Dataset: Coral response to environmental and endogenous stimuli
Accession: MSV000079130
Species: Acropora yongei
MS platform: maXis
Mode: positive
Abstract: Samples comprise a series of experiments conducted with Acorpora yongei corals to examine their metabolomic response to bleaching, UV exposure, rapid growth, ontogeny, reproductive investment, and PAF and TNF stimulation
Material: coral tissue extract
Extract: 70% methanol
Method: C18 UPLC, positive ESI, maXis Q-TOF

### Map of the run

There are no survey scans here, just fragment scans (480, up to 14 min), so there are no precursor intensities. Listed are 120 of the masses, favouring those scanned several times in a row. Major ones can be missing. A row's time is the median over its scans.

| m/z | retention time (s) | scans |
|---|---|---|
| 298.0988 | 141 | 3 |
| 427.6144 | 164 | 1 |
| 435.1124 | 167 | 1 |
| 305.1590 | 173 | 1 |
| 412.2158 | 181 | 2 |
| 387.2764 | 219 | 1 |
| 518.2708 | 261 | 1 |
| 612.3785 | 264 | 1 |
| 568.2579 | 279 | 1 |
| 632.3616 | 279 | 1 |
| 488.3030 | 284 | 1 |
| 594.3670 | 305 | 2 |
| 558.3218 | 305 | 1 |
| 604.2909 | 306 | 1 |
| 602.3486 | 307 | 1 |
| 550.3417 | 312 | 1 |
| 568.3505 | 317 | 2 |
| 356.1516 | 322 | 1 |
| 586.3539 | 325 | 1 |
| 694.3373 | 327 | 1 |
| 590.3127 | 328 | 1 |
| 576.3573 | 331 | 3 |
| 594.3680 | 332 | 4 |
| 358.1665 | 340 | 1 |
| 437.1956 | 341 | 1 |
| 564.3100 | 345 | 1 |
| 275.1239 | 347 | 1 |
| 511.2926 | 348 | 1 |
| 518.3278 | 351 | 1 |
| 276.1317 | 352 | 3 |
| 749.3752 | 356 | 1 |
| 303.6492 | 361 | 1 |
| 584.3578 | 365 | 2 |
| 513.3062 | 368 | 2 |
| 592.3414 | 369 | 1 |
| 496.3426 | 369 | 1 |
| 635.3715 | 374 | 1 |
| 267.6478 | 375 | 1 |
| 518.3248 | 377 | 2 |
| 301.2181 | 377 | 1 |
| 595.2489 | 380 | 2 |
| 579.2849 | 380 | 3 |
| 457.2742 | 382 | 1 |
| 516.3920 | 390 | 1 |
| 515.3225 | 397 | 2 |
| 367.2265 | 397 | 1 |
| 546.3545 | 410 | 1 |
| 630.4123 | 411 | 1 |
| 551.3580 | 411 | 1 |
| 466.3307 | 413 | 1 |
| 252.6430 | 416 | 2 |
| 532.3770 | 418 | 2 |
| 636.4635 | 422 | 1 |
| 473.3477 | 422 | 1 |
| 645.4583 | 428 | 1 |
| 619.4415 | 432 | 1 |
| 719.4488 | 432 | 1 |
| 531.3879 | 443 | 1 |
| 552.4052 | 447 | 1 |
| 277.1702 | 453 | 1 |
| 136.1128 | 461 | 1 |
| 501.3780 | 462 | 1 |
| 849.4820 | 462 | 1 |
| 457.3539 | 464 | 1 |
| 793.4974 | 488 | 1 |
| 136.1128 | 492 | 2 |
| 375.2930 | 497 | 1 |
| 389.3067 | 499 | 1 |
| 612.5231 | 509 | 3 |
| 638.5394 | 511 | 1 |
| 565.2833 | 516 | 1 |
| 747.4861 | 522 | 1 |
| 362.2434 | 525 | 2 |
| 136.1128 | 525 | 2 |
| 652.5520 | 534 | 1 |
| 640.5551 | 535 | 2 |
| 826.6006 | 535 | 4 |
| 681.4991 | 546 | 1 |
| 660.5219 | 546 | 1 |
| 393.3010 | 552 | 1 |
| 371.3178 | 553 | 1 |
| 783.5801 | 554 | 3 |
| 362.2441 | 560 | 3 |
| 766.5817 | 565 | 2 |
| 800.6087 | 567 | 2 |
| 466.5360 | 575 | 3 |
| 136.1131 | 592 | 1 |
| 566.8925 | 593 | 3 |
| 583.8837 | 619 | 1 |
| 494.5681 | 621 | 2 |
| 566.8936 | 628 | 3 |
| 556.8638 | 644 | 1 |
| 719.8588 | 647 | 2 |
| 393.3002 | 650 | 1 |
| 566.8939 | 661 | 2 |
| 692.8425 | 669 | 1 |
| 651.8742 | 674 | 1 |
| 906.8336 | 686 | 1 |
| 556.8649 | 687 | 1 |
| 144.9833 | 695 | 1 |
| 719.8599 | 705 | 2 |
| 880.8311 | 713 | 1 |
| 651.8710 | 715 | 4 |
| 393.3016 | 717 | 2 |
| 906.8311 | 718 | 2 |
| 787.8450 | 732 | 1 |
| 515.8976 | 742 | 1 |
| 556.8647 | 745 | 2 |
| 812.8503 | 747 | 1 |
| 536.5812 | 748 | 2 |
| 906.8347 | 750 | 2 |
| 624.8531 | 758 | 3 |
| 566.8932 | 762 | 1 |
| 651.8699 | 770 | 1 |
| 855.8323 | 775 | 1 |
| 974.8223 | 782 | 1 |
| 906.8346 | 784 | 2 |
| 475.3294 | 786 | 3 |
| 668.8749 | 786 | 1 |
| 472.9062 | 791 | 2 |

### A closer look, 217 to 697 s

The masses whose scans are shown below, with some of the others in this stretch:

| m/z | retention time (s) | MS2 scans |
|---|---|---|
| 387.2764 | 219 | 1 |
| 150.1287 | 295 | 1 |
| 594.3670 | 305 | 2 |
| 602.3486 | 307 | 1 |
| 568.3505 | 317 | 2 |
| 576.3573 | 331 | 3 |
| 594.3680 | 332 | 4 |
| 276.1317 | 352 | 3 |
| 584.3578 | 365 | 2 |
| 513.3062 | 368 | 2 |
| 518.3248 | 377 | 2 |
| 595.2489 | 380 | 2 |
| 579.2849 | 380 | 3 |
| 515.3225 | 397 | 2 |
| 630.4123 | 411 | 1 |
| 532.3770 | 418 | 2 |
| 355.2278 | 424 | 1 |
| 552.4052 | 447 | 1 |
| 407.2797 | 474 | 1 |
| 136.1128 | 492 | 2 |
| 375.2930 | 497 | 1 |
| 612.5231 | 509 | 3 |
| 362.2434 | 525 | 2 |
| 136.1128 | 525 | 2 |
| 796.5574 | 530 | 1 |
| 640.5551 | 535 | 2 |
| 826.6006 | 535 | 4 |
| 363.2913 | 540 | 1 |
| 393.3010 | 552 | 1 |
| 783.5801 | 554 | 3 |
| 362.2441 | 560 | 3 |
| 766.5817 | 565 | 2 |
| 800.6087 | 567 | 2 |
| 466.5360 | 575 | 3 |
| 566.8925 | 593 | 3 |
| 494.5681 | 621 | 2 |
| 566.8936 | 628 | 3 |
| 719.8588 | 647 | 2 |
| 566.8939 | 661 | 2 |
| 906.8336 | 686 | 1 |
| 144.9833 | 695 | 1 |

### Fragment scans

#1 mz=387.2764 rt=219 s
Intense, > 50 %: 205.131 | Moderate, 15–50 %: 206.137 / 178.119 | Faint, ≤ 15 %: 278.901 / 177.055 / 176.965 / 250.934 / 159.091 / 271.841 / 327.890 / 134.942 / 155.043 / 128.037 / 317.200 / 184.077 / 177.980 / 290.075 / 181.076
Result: Ion formula C20H36N4NaO2+; adduct and structure open. A better scan would help confirm this. Confidence 0.95.
Assigned peaks: 181.076 = C12H9N2+; 184.077 = C12H10NO+

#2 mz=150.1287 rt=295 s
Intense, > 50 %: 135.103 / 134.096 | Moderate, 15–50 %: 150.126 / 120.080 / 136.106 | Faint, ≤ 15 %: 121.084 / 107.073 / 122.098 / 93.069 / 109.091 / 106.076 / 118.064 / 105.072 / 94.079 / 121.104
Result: Ion formula probably C10H16N+. A better scan would help confirm this. Confidence 0.68.
Assigned peaks: 120.080 = C8H10N+ (C2H6 lost); 134.096 = C9H12N+ (CH4 lost); 150.126 = precursor

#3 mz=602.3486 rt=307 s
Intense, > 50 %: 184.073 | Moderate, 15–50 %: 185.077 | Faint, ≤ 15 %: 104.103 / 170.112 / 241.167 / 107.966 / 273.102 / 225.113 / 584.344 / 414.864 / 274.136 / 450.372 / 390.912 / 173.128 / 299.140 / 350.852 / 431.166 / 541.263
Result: Ion formula probably C30H53NO9P+. Confidence 0.58.
Assigned peaks: 184.073 = C5H15NO4P+; 225.113 = C12H17O4+

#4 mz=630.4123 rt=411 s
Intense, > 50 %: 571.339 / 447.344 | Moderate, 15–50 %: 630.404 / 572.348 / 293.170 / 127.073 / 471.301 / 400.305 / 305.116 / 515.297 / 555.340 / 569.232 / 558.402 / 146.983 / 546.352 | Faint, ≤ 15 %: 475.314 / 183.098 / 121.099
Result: Tentatively the lipid PC 23:0 (C31H62NO8P, [M+Na]+). This ion alone may not settle the call. Confidence 0.62.
Assigned peaks: 127.073 = C5H12NaO2+; 183.098 = C8H16NaO3+; 293.170 = C15H26NaO4+; 555.340 = C28H53NaO7P+ (C3H9NO lost); 571.339 = C28H53NaO8P+ (C3H9N lost); 630.404 = precursor

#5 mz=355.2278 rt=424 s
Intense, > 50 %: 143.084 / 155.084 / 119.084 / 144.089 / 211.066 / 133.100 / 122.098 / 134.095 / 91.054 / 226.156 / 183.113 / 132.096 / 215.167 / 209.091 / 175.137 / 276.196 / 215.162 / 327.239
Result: Ion formula probably C23H31O3+. Much of the strong signal is not assigned to this ion.

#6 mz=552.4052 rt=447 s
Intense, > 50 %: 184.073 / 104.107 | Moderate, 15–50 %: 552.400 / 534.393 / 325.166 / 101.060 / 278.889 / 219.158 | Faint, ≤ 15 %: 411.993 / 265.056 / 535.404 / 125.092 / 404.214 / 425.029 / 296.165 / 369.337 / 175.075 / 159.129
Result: Tentatively the lipid LPC 20:0 (C28H58NO7P, [M+H]+). Confidence 0.58.
Assigned peaks: 101.060 = C5H9O2+; 104.107 = C5H14NO+; 175.075 = C11H11O2+; 184.073 = C5H15NO4P+; 219.158 = C11H23O4+; 369.337 = C23H45O3+; 534.393 = C28H57NO6P+ (H2O lost); 552.400 = precursor

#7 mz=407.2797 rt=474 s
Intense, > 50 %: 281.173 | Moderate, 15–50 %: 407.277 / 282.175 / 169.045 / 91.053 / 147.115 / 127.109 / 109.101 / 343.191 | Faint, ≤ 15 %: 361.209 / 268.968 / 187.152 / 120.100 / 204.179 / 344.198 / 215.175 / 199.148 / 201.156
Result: Ion formula probably C24H39O5+.

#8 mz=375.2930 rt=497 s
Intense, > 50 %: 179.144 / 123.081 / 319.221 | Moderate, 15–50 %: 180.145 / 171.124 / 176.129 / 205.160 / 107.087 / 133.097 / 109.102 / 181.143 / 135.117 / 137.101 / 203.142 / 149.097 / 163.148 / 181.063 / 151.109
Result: Ion formula probably C24H39O3+. Much of the strong signal is not assigned to this ion.

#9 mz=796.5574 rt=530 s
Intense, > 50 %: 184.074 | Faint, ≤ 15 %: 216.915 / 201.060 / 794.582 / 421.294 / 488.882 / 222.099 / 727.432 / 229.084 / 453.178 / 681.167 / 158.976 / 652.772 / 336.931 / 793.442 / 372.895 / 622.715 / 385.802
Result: Tentatively the lipid PC 36:5;O (C44H78NO9P, [M+H]+). A better scan would help confirm this. Confidence 0.69.
Assigned peaks: 222.099 = C8H16NO6+; 421.294 = C25H41O5+

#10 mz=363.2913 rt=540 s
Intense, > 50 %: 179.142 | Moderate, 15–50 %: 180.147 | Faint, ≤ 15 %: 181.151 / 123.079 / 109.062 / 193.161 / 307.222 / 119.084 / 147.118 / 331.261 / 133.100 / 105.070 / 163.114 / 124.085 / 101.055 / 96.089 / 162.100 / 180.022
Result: Ion formula probably C23H39O3+. A better scan would help confirm this. Confidence 0.71.
Assigned peaks: 105.070 = C8H9+; 119.084 = C9H11+; 123.079 = C8H11O+; 133.100 = C10H13+; 147.118 = C11H15+; 163.114 = C11H15O+; 179.142 = C12H19O+; 193.161 = C13H21O+; 331.261 = C22H35O2+ (CH4O lost)

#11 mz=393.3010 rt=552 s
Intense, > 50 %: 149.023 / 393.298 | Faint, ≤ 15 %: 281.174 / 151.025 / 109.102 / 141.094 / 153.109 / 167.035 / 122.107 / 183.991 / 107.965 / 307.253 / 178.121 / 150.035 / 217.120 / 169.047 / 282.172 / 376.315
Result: Ion formula C22H42NaO4+; adduct and structure open. A better scan would help confirm this.

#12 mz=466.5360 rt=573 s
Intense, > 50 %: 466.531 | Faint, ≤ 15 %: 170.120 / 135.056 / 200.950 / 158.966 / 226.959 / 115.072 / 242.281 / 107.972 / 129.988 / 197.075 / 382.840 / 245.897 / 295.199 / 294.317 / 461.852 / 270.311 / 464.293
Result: Ion formula probably C32H68N+. A better scan would help confirm this.

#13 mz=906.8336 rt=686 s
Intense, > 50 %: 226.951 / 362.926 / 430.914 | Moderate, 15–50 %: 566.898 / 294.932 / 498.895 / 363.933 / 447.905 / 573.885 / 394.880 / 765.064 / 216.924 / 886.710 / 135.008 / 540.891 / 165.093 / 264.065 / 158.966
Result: Probably not a sample metabolite as such: salt cluster ion, C13H13O26Na14+. A better scan would help confirm this. Confidence 0.86.

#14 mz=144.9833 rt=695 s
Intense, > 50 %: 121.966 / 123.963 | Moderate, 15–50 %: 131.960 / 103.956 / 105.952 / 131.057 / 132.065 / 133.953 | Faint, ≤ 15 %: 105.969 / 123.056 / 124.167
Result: Likely inorganic or metal-containing ion. Confidence 0.80.

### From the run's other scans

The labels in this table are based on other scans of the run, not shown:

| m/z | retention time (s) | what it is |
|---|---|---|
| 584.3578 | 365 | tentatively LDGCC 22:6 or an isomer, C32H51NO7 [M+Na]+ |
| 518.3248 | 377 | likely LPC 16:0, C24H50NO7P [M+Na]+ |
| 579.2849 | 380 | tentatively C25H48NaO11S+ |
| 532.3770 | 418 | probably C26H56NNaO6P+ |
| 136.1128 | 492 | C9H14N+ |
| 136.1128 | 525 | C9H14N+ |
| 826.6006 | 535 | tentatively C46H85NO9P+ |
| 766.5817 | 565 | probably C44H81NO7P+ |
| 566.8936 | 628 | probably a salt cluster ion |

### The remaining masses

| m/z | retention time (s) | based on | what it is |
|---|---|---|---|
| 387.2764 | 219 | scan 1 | probably C20H36N4NaO2+ |
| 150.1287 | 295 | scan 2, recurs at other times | tentatively C10H16N+ (perhaps background, or a peak's tail) |
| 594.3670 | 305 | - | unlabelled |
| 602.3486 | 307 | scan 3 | tentatively C30H53NO9P+ |
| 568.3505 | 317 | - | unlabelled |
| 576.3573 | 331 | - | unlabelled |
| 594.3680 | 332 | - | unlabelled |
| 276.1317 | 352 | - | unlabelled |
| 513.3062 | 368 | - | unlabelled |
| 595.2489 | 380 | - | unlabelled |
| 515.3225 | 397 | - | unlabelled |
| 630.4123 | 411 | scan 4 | tentatively PC 23:0, C31H62NO8P [M+Na]+ |
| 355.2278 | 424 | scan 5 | tentatively C23H31O3+ (the spectrum may be mixed) |
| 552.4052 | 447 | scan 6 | tentatively LPC 20:0, C28H58NO7P [M+H]+ |
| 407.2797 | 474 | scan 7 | tentatively C24H39O5+ |
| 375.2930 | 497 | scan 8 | tentatively C24H39O3+ (the spectrum may be mixed) |
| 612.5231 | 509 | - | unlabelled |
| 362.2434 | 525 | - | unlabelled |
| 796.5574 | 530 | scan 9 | tentatively PC 36:5;O, C44H78NO9P [M+H]+ |
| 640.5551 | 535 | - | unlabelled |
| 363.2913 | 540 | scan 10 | tentatively C23H39O3+ |
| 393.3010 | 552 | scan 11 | probably C22H42NaO4+ |
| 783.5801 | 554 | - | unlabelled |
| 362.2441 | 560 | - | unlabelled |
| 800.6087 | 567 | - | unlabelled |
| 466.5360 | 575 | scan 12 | tentatively C32H68N+ |
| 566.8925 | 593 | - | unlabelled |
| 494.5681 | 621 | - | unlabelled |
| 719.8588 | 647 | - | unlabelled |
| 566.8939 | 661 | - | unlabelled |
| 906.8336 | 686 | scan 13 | probably a salt cluster ion |
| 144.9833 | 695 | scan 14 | probably an inorganic or metal-containing ion |